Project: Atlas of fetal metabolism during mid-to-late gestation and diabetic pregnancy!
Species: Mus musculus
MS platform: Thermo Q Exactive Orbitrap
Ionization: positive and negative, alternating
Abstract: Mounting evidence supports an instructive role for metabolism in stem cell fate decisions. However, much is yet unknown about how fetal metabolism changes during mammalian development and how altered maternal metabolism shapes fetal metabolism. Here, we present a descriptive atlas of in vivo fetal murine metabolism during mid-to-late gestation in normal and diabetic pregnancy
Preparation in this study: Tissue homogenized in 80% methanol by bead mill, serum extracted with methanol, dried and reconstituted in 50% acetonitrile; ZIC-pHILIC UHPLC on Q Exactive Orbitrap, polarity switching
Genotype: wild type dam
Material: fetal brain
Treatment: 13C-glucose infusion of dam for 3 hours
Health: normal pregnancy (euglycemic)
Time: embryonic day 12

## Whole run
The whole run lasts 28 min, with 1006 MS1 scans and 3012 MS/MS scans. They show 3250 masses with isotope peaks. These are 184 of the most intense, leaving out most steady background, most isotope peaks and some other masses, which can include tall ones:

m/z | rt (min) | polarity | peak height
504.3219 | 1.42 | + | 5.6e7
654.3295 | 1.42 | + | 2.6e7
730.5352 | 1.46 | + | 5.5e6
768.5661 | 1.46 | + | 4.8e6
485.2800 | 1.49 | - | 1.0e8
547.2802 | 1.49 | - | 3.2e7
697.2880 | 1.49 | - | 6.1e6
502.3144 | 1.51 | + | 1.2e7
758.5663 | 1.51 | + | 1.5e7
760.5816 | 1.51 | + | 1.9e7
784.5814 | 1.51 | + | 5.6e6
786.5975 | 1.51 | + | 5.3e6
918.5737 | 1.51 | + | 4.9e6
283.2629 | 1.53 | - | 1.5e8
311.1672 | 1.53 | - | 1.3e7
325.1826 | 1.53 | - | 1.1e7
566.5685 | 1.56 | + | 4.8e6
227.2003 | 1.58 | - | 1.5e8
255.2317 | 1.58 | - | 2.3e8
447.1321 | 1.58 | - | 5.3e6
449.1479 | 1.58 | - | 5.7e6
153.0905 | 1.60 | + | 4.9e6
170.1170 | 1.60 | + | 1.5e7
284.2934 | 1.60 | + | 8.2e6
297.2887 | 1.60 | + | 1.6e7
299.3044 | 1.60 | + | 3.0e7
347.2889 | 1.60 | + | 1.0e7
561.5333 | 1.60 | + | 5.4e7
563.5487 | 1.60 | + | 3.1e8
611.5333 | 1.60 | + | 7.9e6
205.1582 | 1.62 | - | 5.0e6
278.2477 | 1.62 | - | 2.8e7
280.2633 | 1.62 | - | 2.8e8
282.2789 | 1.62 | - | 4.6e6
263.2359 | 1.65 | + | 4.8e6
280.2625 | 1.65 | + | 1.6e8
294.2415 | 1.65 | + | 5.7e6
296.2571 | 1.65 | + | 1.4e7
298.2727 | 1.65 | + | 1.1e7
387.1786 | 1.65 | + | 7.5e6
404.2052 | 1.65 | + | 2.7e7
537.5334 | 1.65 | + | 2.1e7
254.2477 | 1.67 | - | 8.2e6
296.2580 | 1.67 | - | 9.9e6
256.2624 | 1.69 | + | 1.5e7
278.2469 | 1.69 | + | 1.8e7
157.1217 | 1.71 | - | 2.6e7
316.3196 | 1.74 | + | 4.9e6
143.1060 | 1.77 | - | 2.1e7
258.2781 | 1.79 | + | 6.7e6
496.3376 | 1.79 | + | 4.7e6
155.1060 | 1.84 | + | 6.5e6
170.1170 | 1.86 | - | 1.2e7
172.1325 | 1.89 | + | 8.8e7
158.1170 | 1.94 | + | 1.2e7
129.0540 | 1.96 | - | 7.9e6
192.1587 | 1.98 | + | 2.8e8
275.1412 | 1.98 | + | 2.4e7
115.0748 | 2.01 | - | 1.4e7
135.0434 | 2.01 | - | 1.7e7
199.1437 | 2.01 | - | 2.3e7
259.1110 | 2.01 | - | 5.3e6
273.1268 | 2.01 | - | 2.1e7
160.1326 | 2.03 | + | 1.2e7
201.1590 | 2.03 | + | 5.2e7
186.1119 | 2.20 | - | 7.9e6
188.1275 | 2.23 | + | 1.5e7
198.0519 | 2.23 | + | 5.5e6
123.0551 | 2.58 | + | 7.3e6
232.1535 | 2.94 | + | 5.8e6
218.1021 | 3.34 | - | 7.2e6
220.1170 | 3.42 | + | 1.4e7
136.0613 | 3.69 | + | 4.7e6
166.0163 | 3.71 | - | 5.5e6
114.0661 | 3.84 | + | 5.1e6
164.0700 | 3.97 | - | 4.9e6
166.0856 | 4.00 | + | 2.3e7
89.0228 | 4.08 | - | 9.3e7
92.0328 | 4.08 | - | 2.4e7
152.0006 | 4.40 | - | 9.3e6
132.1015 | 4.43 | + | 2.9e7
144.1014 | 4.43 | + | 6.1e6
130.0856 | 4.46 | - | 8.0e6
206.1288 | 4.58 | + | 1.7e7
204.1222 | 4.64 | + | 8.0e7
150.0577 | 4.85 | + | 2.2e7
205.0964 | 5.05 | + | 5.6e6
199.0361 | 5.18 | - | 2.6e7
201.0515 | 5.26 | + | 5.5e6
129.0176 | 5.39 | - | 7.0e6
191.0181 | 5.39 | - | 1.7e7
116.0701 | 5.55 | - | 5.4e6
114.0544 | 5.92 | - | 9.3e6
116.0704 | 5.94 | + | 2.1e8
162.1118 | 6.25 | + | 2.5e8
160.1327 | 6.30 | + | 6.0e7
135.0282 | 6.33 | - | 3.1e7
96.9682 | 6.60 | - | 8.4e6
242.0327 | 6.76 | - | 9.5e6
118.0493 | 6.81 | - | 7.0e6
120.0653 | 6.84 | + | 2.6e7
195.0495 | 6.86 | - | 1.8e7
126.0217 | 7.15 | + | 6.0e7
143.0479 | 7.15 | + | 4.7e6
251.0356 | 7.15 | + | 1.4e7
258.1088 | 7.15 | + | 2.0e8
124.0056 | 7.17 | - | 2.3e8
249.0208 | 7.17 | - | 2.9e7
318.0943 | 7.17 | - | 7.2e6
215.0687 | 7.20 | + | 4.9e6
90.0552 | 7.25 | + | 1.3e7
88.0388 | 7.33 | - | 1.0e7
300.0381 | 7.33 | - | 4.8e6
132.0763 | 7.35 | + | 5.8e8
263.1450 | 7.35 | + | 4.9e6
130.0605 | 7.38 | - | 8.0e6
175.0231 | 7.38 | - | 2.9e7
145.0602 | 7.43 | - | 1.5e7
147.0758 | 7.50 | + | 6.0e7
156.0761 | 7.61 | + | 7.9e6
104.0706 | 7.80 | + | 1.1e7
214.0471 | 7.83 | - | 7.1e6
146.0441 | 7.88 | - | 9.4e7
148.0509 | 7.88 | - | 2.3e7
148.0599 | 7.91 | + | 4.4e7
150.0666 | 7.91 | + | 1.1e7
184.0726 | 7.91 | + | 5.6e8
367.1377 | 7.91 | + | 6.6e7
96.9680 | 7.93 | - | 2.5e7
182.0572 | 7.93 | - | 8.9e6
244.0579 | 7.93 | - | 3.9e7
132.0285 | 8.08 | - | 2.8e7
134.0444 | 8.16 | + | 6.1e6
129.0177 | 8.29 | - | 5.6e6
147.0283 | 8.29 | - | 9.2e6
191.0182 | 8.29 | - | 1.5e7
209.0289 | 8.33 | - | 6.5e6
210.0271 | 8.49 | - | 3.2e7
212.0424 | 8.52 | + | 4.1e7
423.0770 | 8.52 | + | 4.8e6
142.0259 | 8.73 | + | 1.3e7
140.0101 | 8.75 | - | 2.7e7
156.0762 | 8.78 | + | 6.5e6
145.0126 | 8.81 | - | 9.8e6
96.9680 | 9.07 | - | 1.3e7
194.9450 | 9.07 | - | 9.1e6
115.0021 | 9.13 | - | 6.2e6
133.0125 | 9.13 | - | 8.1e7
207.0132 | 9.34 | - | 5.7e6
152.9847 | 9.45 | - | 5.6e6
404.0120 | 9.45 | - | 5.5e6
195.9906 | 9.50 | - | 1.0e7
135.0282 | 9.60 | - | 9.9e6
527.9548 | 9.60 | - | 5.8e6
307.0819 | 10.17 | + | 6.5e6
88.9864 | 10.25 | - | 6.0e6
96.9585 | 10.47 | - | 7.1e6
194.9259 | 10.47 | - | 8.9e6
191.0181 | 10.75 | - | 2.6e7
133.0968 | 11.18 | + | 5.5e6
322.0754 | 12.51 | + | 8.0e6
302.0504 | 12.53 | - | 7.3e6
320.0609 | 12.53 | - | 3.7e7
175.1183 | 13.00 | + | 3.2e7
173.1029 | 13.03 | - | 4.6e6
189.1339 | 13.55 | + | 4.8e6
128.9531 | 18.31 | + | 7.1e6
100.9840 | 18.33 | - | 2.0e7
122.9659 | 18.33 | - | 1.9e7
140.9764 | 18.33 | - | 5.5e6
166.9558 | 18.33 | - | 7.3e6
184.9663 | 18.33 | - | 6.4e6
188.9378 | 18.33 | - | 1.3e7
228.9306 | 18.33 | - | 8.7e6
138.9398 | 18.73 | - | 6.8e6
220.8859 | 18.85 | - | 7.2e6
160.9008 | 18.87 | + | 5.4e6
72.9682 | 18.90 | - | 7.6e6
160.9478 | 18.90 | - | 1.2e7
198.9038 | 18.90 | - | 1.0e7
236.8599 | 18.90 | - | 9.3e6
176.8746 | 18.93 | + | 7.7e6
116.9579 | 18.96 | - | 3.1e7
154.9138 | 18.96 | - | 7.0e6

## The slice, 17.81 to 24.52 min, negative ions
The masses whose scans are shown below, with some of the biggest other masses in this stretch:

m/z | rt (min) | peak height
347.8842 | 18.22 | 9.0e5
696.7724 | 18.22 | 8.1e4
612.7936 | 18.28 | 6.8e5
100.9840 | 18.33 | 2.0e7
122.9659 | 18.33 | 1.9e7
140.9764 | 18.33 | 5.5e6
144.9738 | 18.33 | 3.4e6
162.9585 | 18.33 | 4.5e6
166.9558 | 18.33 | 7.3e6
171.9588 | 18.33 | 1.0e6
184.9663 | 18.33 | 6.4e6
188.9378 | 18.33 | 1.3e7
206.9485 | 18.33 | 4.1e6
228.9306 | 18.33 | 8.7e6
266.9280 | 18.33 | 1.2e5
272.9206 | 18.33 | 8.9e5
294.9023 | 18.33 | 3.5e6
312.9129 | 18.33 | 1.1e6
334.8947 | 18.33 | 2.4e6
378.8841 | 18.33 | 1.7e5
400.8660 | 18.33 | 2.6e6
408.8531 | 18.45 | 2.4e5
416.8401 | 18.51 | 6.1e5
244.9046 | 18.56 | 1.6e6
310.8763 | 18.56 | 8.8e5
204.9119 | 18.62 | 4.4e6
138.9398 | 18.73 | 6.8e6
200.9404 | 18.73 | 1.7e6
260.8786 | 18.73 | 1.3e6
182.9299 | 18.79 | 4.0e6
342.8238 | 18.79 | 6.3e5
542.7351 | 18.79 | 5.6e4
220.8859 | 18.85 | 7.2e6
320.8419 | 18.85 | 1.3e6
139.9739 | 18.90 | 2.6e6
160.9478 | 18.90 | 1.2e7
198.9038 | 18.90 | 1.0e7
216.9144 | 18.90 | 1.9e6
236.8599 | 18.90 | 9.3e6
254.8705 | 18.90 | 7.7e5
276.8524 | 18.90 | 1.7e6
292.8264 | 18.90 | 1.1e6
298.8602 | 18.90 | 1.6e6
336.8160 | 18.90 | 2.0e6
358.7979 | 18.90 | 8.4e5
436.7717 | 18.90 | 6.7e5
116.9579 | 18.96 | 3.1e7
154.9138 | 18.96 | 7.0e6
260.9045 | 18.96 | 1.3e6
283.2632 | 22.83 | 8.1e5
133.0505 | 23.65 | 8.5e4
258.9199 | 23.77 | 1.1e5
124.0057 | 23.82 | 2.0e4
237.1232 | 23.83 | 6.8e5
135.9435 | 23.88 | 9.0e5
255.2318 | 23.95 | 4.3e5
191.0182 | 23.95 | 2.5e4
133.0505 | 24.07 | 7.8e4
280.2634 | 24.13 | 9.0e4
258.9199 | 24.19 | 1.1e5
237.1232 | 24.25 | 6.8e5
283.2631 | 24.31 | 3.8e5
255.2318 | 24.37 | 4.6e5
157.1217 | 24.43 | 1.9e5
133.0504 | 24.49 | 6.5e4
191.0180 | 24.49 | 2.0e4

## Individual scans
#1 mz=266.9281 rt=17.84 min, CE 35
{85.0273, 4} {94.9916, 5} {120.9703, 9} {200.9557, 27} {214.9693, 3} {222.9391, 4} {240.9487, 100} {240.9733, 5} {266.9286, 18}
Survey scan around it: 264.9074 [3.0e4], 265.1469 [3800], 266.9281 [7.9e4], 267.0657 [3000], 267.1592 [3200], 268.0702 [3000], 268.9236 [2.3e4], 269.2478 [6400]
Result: Reads as inorganic or metal-containing ion. Estimated probability 0.80.

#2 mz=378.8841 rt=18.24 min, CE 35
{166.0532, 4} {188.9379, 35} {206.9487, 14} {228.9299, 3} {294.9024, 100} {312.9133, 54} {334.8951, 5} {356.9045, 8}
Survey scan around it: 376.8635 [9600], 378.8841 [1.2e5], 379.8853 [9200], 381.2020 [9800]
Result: Reads as inorganic or metal-containing ion. Estimated probability 0.80.

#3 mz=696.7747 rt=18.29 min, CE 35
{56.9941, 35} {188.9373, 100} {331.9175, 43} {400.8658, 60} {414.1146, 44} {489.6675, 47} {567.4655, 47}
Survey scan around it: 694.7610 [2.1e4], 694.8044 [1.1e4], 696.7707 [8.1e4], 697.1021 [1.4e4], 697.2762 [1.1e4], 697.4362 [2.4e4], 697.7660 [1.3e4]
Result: Reads as inorganic or metal-containing ion. Estimated probability 0.65.

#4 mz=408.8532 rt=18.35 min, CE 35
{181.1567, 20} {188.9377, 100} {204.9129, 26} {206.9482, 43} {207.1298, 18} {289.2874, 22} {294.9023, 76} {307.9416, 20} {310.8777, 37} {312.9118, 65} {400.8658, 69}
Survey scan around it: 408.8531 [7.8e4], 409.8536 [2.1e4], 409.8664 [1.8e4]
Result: Reads as inorganic or metal-containing ion. Estimated probability 0.80.

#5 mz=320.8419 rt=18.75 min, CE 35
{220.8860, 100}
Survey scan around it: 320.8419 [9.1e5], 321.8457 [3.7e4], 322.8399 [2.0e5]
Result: Reads as inorganic or metal-containing ion. Estimated probability 0.80.

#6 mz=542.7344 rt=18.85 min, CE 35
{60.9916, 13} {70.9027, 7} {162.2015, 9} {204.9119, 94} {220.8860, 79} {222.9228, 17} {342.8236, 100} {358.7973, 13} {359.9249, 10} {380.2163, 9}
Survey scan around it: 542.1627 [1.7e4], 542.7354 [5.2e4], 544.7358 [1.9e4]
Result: Reads as inorganic or metal-containing ion. Estimated probability 0.80.

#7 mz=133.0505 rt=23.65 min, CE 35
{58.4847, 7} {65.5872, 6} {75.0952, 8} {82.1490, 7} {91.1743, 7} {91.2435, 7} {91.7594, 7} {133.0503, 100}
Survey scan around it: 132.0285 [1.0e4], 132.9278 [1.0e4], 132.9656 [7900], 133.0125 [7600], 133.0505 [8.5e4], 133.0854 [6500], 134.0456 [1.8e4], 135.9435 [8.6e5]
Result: Ion formula C5H9O4-; adduct and structure open. This scan alone may not settle the call.

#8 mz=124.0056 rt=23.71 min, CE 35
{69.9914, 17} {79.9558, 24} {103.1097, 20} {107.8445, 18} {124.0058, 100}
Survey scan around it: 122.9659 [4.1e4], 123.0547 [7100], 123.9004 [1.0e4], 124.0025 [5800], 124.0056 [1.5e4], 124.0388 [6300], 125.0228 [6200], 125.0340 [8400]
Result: Reads as inorganic or metal-containing ion. This scan alone may not settle the call. Estimated probability 0.78. The spectrum may be mixed.

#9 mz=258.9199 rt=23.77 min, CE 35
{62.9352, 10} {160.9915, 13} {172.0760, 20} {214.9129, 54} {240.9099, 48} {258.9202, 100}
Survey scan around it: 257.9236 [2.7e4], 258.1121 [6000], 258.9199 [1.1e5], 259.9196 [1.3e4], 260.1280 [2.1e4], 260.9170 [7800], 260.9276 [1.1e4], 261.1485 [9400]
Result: Reads as inorganic or metal-containing ion. This scan alone may not settle the call. Estimated probability 0.78.

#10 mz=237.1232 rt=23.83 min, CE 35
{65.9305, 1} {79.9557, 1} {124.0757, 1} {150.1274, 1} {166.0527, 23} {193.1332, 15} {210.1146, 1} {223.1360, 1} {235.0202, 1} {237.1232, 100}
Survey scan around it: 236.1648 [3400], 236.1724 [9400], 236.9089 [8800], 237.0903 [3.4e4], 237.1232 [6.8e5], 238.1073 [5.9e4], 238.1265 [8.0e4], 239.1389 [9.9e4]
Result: Best ion formula, uncertain: C12H17N2O3-. This scan alone may not settle the call.

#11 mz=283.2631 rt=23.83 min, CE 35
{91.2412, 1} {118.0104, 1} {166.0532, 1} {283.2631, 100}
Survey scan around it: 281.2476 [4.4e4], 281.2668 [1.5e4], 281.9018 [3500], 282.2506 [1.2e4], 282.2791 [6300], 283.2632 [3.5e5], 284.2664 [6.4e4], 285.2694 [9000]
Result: Ion formula C18H35O2-; adduct and structure open. This scan alone may not settle the call.

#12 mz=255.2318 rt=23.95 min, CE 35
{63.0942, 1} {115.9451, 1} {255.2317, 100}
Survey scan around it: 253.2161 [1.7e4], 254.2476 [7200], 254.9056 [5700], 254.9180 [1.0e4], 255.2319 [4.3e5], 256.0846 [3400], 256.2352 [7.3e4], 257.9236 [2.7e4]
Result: Ion formula C16H31O2-; adduct and structure open. This scan alone may not settle the call.

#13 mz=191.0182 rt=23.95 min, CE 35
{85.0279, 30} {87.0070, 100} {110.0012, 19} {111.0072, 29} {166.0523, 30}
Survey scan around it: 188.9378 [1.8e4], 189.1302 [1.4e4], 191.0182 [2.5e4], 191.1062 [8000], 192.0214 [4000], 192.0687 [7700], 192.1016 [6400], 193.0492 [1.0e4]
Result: Ion formula C6H7O7-; adduct and structure open. This scan alone may not settle the call. Some main peaks are unassigned, so the spectrum may be mixed.

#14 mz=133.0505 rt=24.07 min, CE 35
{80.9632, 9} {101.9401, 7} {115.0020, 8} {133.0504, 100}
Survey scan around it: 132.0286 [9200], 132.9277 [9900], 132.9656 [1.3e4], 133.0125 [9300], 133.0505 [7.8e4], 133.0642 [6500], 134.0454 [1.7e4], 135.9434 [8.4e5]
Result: Best ion formula, uncertain: C5H9O4-.

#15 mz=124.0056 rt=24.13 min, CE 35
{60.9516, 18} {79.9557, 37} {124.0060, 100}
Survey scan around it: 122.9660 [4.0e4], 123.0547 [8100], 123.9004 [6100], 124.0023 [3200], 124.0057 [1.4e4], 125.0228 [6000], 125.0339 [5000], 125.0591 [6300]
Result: Reads as inorganic or metal-containing ion. Estimated probability 0.80.

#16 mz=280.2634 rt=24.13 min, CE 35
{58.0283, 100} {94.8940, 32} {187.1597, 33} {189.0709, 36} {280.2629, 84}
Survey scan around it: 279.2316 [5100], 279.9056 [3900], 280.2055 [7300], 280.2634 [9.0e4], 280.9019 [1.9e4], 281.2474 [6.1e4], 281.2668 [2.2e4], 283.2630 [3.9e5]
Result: Best ion formula, uncertain: C18H34NO-. Some main peaks are unassigned, so the spectrum may be mixed.

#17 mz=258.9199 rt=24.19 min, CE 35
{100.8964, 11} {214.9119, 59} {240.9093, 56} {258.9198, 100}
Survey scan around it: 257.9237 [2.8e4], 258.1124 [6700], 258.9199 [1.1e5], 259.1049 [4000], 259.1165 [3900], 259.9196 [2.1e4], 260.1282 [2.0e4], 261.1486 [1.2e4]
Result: Reads as inorganic or metal-containing ion. This scan alone may not settle the call. Estimated probability 0.78.

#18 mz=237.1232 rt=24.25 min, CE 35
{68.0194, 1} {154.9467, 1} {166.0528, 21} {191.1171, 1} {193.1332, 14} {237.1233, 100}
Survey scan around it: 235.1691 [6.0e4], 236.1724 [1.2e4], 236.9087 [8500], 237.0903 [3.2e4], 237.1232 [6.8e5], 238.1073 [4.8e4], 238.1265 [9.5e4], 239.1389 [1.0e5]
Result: Best ion formula, uncertain: C12H17N2O3-. This scan alone may not settle the call.

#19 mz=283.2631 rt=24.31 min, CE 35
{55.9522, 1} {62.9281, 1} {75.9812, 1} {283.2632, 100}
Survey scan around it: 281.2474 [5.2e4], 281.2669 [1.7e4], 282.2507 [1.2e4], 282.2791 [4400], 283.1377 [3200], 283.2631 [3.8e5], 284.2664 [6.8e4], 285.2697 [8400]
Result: Ion formula C18H35O2-; adduct and structure open.

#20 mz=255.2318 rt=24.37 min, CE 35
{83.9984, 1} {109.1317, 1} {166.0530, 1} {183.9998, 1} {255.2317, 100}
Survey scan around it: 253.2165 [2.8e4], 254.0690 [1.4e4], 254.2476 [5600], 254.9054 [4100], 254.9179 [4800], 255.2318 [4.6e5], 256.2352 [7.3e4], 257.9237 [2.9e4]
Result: Ion formula C16H31O2-; adduct and structure open.

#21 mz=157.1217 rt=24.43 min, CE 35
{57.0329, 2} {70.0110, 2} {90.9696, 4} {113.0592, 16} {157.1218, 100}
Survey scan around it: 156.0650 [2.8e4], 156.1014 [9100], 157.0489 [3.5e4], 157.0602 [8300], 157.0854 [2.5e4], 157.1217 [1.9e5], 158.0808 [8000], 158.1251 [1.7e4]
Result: Best ion formula, uncertain: C9H17O2-. This scan alone may not settle the call.

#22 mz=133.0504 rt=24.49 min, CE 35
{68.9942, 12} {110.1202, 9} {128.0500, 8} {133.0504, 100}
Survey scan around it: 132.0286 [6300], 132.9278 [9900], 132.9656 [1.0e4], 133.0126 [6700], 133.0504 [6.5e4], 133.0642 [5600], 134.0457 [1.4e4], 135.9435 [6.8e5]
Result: Best ion formula, uncertain: C5H9O4-.

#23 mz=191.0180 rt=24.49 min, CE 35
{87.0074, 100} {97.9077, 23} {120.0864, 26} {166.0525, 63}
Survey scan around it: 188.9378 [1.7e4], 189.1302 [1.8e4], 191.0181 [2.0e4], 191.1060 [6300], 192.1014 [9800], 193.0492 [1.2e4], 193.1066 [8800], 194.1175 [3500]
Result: Ion formula C6H7O7-; adduct and structure open. This scan alone may not settle the call.

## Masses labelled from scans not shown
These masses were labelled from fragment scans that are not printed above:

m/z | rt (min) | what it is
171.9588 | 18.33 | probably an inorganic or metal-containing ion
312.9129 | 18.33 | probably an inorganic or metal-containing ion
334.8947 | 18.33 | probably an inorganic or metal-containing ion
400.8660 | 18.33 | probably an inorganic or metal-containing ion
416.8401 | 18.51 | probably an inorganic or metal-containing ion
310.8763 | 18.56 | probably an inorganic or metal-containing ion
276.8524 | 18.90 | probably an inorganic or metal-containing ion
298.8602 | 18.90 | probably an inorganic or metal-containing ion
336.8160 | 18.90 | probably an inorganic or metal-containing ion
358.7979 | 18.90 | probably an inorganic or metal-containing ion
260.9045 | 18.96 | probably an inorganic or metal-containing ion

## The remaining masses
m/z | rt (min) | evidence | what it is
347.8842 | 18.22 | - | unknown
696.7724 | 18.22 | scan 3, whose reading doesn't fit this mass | unknown
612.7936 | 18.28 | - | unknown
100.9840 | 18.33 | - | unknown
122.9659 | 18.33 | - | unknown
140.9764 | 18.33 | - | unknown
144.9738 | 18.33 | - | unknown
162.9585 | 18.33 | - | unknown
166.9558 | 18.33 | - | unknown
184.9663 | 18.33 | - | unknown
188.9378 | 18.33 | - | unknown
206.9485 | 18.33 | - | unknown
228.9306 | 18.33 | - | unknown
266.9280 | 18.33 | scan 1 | probably an inorganic or metal-containing ion
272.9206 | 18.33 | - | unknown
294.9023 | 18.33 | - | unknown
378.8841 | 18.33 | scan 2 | probably an inorganic or metal-containing ion
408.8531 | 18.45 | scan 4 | probably an inorganic or metal-containing ion
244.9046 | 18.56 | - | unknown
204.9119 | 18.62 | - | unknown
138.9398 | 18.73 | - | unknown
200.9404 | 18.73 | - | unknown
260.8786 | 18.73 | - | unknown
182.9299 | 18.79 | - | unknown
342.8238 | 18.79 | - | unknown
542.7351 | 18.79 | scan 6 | probably an inorganic or metal-containing ion
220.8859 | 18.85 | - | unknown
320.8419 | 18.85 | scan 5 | probably an inorganic or metal-containing ion
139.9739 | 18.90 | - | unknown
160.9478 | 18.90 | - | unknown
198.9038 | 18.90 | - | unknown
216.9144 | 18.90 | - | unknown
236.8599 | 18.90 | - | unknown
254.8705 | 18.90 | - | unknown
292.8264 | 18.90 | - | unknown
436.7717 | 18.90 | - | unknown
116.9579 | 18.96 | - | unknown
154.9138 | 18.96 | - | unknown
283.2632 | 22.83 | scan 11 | probably C18H35O2-
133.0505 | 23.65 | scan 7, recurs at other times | probably C5H9O4- (perhaps background, or a peak's tail)
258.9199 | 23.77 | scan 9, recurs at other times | probably an inorganic or metal-containing ion (perhaps background, or a peak's tail)
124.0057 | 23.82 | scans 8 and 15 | probably an inorganic or metal-containing ion
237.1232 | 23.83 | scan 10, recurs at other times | tentatively C12H17N2O3- (perhaps background, or a peak's tail)
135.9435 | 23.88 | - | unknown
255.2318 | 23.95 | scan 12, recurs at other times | probably C16H31O2- (perhaps background, or a peak's tail)
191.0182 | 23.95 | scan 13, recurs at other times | probably C6H7O7- (the spectrum may be mixed) (perhaps background, or a peak's tail)
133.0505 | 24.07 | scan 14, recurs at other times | tentatively C5H9O4- (perhaps background, or a peak's tail)
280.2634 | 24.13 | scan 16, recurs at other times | tentatively C18H34NO- (the spectrum may be mixed) (perhaps background, or a peak's tail)
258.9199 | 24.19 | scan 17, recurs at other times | probably an inorganic or metal-containing ion (perhaps background, or a peak's tail)
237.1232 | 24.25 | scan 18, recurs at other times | tentatively C12H17N2O3- (perhaps background, or a peak's tail)
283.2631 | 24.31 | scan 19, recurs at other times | probably C18H35O2- (perhaps background, or a peak's tail)
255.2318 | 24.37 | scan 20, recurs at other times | probably C16H31O2- (perhaps background, or a peak's tail)
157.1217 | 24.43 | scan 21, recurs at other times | tentatively C9H17O2- (perhaps background, or a peak's tail)
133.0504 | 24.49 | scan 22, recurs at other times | tentatively C5H9O4- (perhaps background, or a peak's tail)
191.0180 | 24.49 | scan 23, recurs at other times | probably C6H7O7- (perhaps background, or a peak's tail)